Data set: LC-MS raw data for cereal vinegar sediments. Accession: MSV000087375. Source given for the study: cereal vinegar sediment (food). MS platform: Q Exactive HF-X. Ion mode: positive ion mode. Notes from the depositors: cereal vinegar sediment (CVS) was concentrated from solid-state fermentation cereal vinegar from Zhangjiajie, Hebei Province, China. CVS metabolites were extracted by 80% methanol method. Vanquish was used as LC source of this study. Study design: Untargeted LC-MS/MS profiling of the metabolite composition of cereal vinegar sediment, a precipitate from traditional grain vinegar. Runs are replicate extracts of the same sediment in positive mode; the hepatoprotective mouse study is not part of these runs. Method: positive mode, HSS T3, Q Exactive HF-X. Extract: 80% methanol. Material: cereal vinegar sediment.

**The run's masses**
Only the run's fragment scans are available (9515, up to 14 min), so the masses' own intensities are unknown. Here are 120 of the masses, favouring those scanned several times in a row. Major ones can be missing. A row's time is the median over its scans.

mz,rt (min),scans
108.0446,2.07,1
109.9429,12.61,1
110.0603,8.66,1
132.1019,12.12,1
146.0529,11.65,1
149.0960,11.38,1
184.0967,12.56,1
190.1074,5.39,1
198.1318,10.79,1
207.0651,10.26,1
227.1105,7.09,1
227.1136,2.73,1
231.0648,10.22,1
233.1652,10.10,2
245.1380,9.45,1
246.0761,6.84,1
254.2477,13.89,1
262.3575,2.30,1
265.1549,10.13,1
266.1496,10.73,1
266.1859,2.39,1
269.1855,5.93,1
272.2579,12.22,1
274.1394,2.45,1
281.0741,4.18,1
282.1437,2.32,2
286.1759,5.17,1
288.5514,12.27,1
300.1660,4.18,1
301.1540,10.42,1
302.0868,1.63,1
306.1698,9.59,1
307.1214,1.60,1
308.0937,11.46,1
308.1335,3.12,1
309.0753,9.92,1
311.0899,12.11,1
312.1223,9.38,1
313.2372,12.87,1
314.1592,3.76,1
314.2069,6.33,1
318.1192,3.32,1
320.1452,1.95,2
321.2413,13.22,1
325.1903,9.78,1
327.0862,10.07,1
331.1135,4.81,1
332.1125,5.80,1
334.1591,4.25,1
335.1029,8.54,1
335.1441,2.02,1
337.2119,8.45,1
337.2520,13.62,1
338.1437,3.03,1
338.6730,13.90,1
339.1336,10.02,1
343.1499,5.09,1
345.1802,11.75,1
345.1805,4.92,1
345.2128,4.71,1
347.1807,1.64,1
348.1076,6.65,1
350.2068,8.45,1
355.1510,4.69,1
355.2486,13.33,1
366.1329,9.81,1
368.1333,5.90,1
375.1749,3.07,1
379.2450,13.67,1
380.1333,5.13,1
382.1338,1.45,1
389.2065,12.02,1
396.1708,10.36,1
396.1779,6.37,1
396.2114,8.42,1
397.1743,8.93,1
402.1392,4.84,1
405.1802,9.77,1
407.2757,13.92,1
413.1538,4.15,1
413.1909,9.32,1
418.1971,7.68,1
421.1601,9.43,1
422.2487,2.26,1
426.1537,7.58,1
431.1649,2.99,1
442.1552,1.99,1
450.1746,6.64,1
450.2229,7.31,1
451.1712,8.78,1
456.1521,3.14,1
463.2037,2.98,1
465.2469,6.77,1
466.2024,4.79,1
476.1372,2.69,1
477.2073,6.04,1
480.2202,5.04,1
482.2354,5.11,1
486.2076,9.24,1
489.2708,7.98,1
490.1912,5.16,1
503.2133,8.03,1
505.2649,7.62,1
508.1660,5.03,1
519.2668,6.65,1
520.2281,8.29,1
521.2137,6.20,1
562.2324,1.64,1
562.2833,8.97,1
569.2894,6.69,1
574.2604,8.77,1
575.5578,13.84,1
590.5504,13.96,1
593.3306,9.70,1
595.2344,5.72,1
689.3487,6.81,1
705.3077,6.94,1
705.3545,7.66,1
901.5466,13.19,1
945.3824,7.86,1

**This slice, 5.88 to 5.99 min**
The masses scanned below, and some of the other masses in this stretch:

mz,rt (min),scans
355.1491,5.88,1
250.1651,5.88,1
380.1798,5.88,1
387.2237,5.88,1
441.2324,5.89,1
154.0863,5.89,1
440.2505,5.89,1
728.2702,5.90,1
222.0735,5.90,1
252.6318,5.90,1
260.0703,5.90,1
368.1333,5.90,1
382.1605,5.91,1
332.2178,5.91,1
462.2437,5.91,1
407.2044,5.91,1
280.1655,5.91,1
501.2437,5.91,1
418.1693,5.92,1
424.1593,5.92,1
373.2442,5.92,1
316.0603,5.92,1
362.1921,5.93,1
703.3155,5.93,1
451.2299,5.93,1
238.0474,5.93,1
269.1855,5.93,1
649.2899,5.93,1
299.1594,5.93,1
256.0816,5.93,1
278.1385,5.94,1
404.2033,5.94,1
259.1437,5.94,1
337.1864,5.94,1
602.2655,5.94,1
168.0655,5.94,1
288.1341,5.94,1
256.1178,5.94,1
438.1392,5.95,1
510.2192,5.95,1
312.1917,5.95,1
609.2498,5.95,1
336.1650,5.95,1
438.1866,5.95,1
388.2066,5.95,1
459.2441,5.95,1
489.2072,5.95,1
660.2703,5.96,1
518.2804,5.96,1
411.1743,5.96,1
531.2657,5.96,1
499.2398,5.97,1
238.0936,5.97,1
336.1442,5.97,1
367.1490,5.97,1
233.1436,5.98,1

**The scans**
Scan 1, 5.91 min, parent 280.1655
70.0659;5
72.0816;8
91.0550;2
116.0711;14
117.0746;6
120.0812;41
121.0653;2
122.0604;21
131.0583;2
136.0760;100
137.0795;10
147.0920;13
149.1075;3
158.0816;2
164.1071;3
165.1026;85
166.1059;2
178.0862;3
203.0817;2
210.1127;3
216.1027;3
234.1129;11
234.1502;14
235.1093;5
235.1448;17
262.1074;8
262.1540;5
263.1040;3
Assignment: Ion C14H22N3O3+, likely [M+H]+ of C14H21N3O3; structure open.
Peaks: 70.0659: C4H8N+; 72.0816: C4H10N+; 116.0711: C5H10NO2+; 120.0812: C8H10N+; 122.0604: C7H8NO+; 136.0760: C8H10NO+; 147.0920: C9H11N2+; 165.1026: C9H13N2O+; 234.1129: C13H16NO3+ loss of CH6N2; 235.1093: C12H15N2O3+ loss of C2H7N; 235.1448: C13H19N2O2+ loss of CH3NO

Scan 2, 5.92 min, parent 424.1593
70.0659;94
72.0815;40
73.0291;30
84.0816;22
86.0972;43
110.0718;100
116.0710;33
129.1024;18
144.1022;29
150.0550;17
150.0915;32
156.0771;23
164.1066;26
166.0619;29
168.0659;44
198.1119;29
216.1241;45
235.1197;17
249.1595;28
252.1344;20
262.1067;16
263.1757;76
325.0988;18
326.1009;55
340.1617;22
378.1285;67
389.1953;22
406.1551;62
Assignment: Small ions: 156.0771 C6H10N3O2+, 144.1022 C7H14NO2+, 129.1024 C6H13N2O+, 116.0710 C5H10NO2+, 110.0718 C5H8N3+, 86.0972 C5H12N+, 84.0816 C5H10N+, 73.0291 C3H5O2+, 72.0815 C4H10N+, 70.0659 C4H8N+. Often a marker: 110.0718 (histidine immonium), 86.0972 (leucine or isoleucine immonium), 84.0816 (lysine or pipecolate immonium); isomers are possible. Formula: undetermined. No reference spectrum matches.

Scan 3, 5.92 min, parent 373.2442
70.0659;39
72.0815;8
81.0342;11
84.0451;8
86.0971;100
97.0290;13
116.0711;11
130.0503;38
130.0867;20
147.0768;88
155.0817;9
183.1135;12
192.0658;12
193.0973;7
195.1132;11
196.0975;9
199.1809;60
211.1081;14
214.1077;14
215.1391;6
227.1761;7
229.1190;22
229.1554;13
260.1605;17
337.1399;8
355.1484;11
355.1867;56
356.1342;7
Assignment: Ion C17H33N4O5+, likely [M+H]+ of C17H32N4O5; structure open.
Peaks: 70.0659: C4H8N+; 72.0815: C4H10N+; 81.0342: C5H5O+; 84.0451: C4H6NO+; 86.0971: C5H12N+; 97.0290: C5H5O2+; 116.0711: C5H10NO2+; 130.0503: C5H8NO3+; 130.0867: C6H12NO2+; 147.0768: C5H11N2O3+; 155.0817: C7H11N2O2+; 183.1135: C9H15N2O2+; 192.0658: C10H10NO3+; 193.0973: C10H13N2O2+; 195.1132: C10H15N2O2+; 196.0975: C10H14NO3+; 199.1809: C11H23N2O+; 211.1081: C10H15N2O3+; 214.1077: C10H16NO4+; 215.1391: C10H19N2O3+; 227.1761: C12H23N2O2+; 229.1190: C10H17N2O4+; 229.1554: C11H21N2O3+

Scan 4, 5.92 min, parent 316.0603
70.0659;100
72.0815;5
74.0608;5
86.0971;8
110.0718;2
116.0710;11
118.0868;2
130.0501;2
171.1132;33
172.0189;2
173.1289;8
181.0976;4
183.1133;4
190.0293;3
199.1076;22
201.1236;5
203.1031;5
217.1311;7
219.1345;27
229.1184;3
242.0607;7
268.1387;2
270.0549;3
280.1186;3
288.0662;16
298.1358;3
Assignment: Losses from the precursor: CO to 288.0662. Small ions: 116.0710 C5H10NO2+, 86.0971 C5H12N+, 72.0815 C4H10N+, 70.0659 C4H8N+. Often a marker: 70.0659 (proline immonium); isomers are possible. Formula: undetermined. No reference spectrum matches.

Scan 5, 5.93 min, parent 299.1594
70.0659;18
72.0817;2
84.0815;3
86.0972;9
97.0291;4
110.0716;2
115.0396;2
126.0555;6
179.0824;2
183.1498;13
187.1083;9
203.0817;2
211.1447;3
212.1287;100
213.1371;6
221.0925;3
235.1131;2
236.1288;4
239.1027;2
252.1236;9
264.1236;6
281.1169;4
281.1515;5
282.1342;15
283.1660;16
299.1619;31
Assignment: Tentative composition C14H23N2O5+.
Peaks: 70.0659: C4H8N+; 86.0972: C5H12N+; 97.0291: C5H5O2+; 126.0555: C6H8NO2+; 183.1498: C10H19N2O+; 187.1083: C8H15N2O3+; 212.1287: C11H18NO3+ loss of C3H5NO2; 236.1288: C13H18NO3+ loss of CH5NO2; 252.1236: C13H18NO4+ loss of CH5NO; 264.1236: C14H18NO4+ loss of H2O + NH3; 281.1515: C14H21N2O4+ loss of H2O; 282.1342: C14H20NO5+ loss of NH3; 299.1619: C14H23N2O5+ (precursor)

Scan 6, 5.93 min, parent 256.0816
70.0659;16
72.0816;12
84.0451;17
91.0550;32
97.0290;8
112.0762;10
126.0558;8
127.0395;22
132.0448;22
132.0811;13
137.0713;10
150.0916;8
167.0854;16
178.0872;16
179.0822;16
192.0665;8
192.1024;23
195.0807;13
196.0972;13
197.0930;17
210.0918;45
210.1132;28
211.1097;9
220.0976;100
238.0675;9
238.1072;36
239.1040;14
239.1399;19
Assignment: The ion is C11H14NO6+. This scan alone may not settle the call.

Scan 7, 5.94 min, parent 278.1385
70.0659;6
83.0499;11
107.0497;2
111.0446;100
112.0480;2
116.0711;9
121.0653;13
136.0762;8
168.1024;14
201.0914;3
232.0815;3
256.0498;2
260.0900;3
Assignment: Level 3: related to the [M+H]+ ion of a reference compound, O=C(O)C(Cc1ccc(O)cc1)NCc1ccc(CO)o1, with +H2 -O (-13.9793 Da). (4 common, 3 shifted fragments) Likely C15H19NO4, observed as [M+H]+. The link is tentative.
Peaks: 83.0499: C5H7O+; 111.0446: C6H7O2+; 136.0762: C8H10NO+; 168.1024: C9H14NO2+

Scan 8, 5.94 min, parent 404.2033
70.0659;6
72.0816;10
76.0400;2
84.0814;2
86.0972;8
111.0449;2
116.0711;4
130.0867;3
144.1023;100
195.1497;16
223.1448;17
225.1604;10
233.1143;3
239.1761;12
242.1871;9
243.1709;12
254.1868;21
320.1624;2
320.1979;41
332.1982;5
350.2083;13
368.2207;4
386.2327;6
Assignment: Small ions: 144.1023 C7H14NO2+, 86.0972 C5H12N+, 72.0816 C4H10N+, 70.0659 C4H8N+. Formula: undetermined. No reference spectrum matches.

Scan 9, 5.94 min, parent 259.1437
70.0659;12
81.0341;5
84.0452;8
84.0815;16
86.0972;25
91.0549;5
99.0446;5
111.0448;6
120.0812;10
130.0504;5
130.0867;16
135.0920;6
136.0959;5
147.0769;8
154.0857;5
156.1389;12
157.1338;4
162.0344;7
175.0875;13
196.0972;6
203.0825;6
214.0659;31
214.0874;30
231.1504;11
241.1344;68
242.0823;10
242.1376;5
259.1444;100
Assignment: Tentative composition C15H19N2O2+.
Peaks: 70.0659: C4H8N+; 81.0341: C5H5O+; 84.0452: C4H6NO+; 84.0815: C5H10N+; 86.0972: C5H12N+; 91.0549: C7H7+; 99.0446: C5H7O2+; 111.0448: C6H7O2+; 120.0812: C8H10N+; 130.0867: C6H12NO2+; 135.0920: C8H11N2+; 175.0875: C10H11N2O+ loss of C5H8O; 203.0825: C11H11N2O2+ loss of C4H8; 214.0874: C13H12NO2+ loss of C2H7N; 231.1504: C14H19N2O+ loss of CO; 241.1344: C15H17N2O+ loss of H2O; 259.1444: C15H19N2O2+ (precursor)

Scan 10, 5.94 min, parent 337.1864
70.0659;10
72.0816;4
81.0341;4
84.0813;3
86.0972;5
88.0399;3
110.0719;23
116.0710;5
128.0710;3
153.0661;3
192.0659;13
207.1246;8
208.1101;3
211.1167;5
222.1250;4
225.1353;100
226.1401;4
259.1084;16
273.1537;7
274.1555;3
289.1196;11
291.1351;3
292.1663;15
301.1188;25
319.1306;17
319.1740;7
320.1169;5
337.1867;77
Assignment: The ion is best explained as C16H25N4O4+.
Peaks: 70.0659: C4H8N+; 86.0972: C5H12N+; 110.0719: C5H8N3+; 116.0710: C5H10NO2+; 192.0659: C10H10NO3+; 207.1246: C10H15N4O+; 222.1250: C11H16N3O2+; 225.1353: C10H17N4O2+; 259.1084: C14H15N2O3+; 292.1663: C15H22N3O3+ loss of CH3NO; 337.1867: C16H25N4O4+ (precursor)

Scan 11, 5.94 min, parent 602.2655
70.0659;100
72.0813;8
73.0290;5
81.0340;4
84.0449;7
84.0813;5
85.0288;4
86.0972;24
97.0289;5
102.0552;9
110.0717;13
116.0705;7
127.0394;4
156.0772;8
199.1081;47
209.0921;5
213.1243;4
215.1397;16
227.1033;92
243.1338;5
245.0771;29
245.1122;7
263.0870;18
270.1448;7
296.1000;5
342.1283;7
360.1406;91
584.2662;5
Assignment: Small ions: 156.0772 C6H10N3O2+, 116.0705 C5H10NO2+, 110.0717 C5H8N3+, 102.0552 C4H8NO2+, 97.0289 C5H5O2+, 86.0972 C5H12N+, 84.0449 C4H6NO+, 73.0290 C3H5O2+, 72.0813 C4H10N+, 70.0659 C4H8N+. Often a marker: 86.0972 (leucine or isoleucine immonium), 70.0659 (proline immonium); isomers are possible. Formula: undetermined. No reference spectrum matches.

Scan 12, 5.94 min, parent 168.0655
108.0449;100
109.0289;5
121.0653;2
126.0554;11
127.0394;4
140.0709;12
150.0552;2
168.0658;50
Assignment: The ion is C8H10NO3+.
Peaks: 108.0449: C6H6NO+ loss of C2H4O2; 109.0289: C6H5O2+ loss of C2H5NO; 126.0554: C6H8NO2+ loss of C2H2O; 127.0394: C6H7O3+ loss of C2H3N; 140.0709: C7H10NO2+ loss of CO; 168.0658: C8H10NO3+ (precursor)

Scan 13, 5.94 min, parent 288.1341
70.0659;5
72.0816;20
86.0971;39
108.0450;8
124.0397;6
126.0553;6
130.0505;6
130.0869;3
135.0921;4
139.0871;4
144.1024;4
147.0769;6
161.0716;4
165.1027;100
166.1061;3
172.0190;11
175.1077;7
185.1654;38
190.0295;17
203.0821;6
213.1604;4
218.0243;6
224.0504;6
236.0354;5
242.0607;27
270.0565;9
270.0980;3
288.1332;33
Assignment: Tentative composition C15H18N3O3+.
Peaks: 70.0659: C4H8N+; 72.0816: C4H10N+; 86.0971: C5H12N+; 108.0450: C6H6NO+; 124.0397: C6H6NO2+; 126.0553: C6H8NO2+; 130.0505: C5H8NO3+; 135.0921: C8H11N2+; 139.0871: C7H11N2O+; 144.1024: C7H14NO2+; 147.0769: C5H11N2O3+; 161.0716: C9H9N2O+; 165.1027: C9H13N2O+; 203.0821: C11H11N2O2+ loss of C4H7NO; 288.1332: C15H18N3O3+ (precursor)

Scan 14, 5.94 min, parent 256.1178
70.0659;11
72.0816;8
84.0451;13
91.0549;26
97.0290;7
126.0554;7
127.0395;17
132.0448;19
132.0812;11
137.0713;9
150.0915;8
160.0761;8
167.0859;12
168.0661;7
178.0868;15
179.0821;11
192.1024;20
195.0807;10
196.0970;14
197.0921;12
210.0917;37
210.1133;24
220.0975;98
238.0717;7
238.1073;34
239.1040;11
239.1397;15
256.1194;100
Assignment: The ion is C12H18NO5+.
Peaks: 70.0659: C4H8N+; 72.0816: C4H10N+; 84.0451: C4H6NO+; 91.0549: C7H7+; 97.0290: C5H5O2+; 126.0554: C6H8NO2+; 127.0395: C6H7O3+; 132.0448: C8H6NO+; 132.0812: C9H10N+; 150.0915: C9H12NO+; 160.0761: C10H10NO+; 168.0661: C8H10NO3+ loss of C4H8O2; 178.0868: C10H12NO2+ loss of C2H6O3; 192.1024: C11H14NO2+ loss of CH2O2 + H2O; 196.0970: C10H14NO3+ loss of C2H4O2; 210.1133: C11H16NO3+ loss of CH2O2; 220.0975: C12H14NO3+ loss of 2 H2O; 256.1194: C12H18NO5+ (precursor)

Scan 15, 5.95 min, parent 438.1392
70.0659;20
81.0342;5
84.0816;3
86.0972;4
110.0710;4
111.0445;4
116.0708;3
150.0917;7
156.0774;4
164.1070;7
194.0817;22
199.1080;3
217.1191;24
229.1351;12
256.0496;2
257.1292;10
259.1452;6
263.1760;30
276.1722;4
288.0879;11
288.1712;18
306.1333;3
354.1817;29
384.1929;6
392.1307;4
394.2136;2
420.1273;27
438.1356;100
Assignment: Small ions: 156.0774 C6H10N3O2+, 150.0917 C9H12NO+, 116.0708 C5H10NO2+, 111.0445 C6H7O2+, 86.0972 C5H12N+, 84.0816 C5H10N+, 81.0342 C5H5O+, 70.0659 C4H8N+. Often a marker: 70.0659 (proline immonium); isomers are possible. Formula: undetermined. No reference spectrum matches.

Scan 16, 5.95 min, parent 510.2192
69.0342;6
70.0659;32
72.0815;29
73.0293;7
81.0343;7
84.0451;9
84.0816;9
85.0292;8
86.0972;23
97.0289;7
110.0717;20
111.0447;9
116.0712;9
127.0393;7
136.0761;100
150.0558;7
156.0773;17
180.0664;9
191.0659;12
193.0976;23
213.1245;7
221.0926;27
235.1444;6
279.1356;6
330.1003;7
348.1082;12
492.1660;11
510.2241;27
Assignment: Small ions: 156.0773 C6H10N3O2+, 136.0761 C8H10NO+, 127.0393 C6H7O3+, 116.0712 C5H10NO2+, 111.0447 C6H7O2+, 110.0717 C5H8N3+, 97.0289 C5H5O2+, 86.0972 C5H12N+, 85.0292 C4H5O2+, 84.0816 C5H10N+, 84.0451 C4H6NO+, 81.0343 C5H5O+, 73.0293 C3H5O2+, 72.0815 C4H10N+, 70.0659 C4H8N+, 69.0342 C4H5O+. Often a marker: 136.0761 (tyrosine immonium), 110.0717 (histidine immonium), 86.0972 (leucine or isoleucine immonium); isomers are possible. Formula: undetermined. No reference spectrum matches.

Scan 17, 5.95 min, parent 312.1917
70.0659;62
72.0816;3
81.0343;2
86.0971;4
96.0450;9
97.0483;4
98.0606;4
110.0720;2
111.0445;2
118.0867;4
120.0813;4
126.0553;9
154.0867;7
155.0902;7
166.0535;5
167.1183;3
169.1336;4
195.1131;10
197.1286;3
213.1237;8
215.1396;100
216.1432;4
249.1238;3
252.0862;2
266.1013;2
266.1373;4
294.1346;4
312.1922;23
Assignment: Tentatively Pro-Pro-Val, CC(C)C(NC(=O)C1CCCN1C(=O)C1CCCN1)C(=O)O or a related isomer (C15H25N3O4, [M+H]+).
Peaks: 70.0659: C4H8N+; 96.0450: C5H6NO+; 98.0606: C5H8NO+; 126.0553: C6H8NO2+; 154.0867: C8H12NO2+; 195.1131: C10H15N2O2+; 213.1237: C10H17N2O3+ loss of C5H9NO; 215.1396: C10H19N2O3+ loss of C5H7NO; 312.1922: C15H26N3O4+ (precursor)
Candidates for C15H25N3O4 [M+H]+, with the chance of each: 37% Pro-Pro-Val, CC(C)C(NC(=O)C1CCCN1C(=O)C1CCCN1)C(=O)O; 63% other

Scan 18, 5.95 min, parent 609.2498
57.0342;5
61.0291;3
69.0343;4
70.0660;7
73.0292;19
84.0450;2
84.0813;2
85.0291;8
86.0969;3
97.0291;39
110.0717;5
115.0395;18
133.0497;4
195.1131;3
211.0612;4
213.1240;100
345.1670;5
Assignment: Ranked ion formulas (unconfirmed): C25H41N2O15+ 0.70. Under C25H41N2O15+: assigned ions: 345.1670 C15H25N2O7+, 213.1240 C10H17N2O3+, 211.0612 C10H11O5+, 115.0395 C5H7O3+, 97.0291 C5H5O2+, 85.0291 C4H5O2+, 73.0292 C3H5O2+, 70.0660 C4H8N+, 69.0343 C4H5O+, 57.0342 C3H5O+. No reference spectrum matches.

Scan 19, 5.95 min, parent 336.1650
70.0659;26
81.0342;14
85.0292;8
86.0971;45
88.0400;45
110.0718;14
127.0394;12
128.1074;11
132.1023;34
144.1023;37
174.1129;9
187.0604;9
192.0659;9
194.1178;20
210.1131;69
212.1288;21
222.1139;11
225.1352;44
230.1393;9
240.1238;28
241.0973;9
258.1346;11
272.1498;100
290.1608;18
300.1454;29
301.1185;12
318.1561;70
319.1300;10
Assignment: Ion C14H26NO8+, likely [M+H]+ of C14H25NO8; structure open.
Peaks: 70.0659: C4H8N+; 81.0342: C5H5O+; 85.0292: C4H5O2+; 86.0971: C5H12N+; 88.0400: C3H6NO2+; 127.0394: C6H7O3+; 128.1074: C7H14NO+; 132.1023: C6H14NO2+; 144.1023: C7H14NO2+; 174.1129: C8H16NO3+; 187.0604: C8H11O5+; 194.1178: C11H16NO2+; 210.1131: C11H16NO3+; 212.1288: C11H18NO3+; 222.1139: C12H16NO3+; 225.1352: C9H21O6+; 230.1393: C11H20NO4+; 240.1238: C12H18NO4+; 258.1346: C12H20NO5+ loss of C2H6O3; 272.1498: C13H22NO5+ loss of CH2O2 + H2O; 290.1608: C13H24NO6+ loss of CH2O2; 300.1454: C14H22NO6+ loss of 2 H2O; 318.1561: C14H24NO7+ loss of H2O

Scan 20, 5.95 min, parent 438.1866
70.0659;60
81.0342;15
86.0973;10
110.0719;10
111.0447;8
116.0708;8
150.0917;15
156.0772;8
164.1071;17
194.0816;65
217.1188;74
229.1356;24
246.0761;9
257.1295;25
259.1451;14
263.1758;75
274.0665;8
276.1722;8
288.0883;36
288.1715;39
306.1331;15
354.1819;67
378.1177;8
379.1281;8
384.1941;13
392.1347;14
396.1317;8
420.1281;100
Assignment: Small ions: 156.0772 C6H10N3O2+, 150.0917 C9H12NO+, 116.0708 C5H10NO2+, 111.0447 C6H7O2+, 110.0719 C5H8N3+, 86.0973 C5H12N+, 81.0342 C5H5O+, 70.0659 C4H8N+. Often a marker: 70.0659 (proline immonium); isomers are possible. Formula: undetermined. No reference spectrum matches.

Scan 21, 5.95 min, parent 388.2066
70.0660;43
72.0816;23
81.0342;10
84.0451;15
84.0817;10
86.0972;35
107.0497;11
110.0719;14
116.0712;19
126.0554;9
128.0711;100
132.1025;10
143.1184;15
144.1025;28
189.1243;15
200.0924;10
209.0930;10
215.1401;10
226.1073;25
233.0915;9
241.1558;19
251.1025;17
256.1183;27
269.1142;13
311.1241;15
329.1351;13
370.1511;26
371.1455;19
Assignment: Losses from the precursor: C3H9N to 329.1351. Small ions: 144.1025 C7H14NO2+, 143.1184 C7H15N2O+, 132.1025 C6H14NO2+, 128.0711 C6H10NO2+, 126.0554 C6H8NO2+, 116.0712 C5H10NO2+, 110.0719 C5H8N3+, 107.0497 C7H7O+, 86.0972 C5H12N+, 84.0817 C5H10N+, 84.0451 C4H6NO+, 81.0342 C5H5O+, 72.0816 C4H10N+, 70.0660 C4H8N+. Often a marker: 86.0972 (leucine or isoleucine immonium), 84.0451 (glutamate or glutamine fragment), 70.0660 (proline immonium); isomers are possible. Formula: undetermined. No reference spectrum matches.

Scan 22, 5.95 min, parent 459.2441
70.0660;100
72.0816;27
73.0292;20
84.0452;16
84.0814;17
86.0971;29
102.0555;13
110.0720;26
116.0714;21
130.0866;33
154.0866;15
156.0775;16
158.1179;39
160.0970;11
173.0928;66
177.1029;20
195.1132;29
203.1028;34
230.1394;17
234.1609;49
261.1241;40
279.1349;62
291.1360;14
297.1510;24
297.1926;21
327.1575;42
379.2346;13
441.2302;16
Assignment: Losses from the precursor: C6H10O5 to 297.1926. Small ions: 173.0928 C7H13N2O3+, 158.1179 C8H16NO2+, 156.0775 C6H10N3O2+, 154.0866 C8H12NO2+, 130.0866 C6H12NO2+, 116.0714 C5H10NO2+, 110.0720 C5H8N3+, 102.0555 C4H8NO2+, 86.0971 C5H12N+, 84.0814 C5H10N+, 84.0452 C4H6NO+, 73.0292 C3H5O2+, 72.0816 C4H10N+, 70.0660 C4H8N+. Often a marker: 110.0720 (histidine immonium), 86.0971 (leucine or isoleucine immonium), 84.0814 (lysine or pipecolate immonium); isomers are possible. Ranked ion formulas (unconfirmed): C20H35N4O8+ 0.45. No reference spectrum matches.

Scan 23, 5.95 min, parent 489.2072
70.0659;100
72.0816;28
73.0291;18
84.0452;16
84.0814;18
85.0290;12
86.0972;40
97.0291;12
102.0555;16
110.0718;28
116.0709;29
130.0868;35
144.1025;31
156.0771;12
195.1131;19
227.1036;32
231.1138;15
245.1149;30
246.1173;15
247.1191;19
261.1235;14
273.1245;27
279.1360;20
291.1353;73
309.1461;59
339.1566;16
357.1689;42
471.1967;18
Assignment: Tentative composition C21H33N2O11+. Another ion of the same compound would help confirm this.
Peaks: 70.0659: C4H8N+; 72.0816: C4H10N+; 73.0291: C3H5O2+; 84.0452: C4H6NO+; 84.0814: C5H10N+; 85.0290: C4H5O2+; 86.0972: C5H12N+; 97.0291: C5H5O2+; 102.0555: C4H8NO2+; 116.0709: C5H10NO2+; 130.0868: C6H12NO2+; 144.1025: C7H14NO2+; 195.1131: C10H15N2O2+; 227.1036: C10H15N2O4+; 231.1138: C13H15N2O2+; 245.1149: C10H17N2O5+; 247.1191: C11H19O6+; 261.1235: C14H17N2O3+; 279.1360: C14H19N2O4+; 291.1353: C15H19N2O4+; 309.1461: C15H21N2O5+; 339.1566: C16H23N2O6+

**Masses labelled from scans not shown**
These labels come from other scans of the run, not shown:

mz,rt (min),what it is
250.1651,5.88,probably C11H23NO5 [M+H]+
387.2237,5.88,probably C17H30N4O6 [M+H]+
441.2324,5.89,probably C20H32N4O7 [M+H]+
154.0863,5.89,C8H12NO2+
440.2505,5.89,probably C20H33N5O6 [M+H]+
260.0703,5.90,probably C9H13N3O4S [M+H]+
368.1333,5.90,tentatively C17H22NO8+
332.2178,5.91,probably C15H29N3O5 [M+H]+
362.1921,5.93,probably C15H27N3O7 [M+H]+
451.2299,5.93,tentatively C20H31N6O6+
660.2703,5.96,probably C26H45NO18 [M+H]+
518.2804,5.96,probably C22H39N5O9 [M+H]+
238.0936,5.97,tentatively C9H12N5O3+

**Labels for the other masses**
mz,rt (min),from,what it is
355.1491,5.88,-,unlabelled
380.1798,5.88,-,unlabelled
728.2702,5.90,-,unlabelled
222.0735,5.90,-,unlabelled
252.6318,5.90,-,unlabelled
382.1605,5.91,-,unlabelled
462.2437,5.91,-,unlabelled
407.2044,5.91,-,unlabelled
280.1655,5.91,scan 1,probably C14H21N3O3 [M+H]+
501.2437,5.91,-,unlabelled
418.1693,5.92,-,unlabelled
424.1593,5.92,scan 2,unlabelled
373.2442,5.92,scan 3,probably C17H32N4O5 [M+H]+
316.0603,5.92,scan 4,unlabelled
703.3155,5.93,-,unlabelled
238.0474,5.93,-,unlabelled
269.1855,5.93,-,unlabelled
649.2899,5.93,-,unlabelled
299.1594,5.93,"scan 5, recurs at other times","tentatively C14H23N2O5+ (perhaps background, or a peak's tail)"
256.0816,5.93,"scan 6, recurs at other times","probably C11H14NO6+ (perhaps background, or a peak's tail)"
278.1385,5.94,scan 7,probably C15H19NO4 [M+H]+
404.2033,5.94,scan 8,unlabelled
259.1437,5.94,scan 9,tentatively C15H19N2O2+
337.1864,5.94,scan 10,C16H25N4O4+
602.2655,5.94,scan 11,unlabelled
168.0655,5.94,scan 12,C8H10NO3+
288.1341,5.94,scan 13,tentatively C15H18N3O3+
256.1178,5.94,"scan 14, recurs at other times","C12H18NO5+ (perhaps background, or a peak's tail)"
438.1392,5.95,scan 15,unlabelled
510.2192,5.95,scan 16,unlabelled
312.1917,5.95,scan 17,"tentatively Pro-Pro-Val or an isomer, C15H25N3O4 [M+H]+"
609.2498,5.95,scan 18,unlabelled
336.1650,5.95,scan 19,probably C14H25NO8 [M+H]+
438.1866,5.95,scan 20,unlabelled
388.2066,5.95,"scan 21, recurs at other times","unlabelled (perhaps background, or a peak's tail)"
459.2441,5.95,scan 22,unlabelled
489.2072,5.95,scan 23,tentatively C21H33N2O11+
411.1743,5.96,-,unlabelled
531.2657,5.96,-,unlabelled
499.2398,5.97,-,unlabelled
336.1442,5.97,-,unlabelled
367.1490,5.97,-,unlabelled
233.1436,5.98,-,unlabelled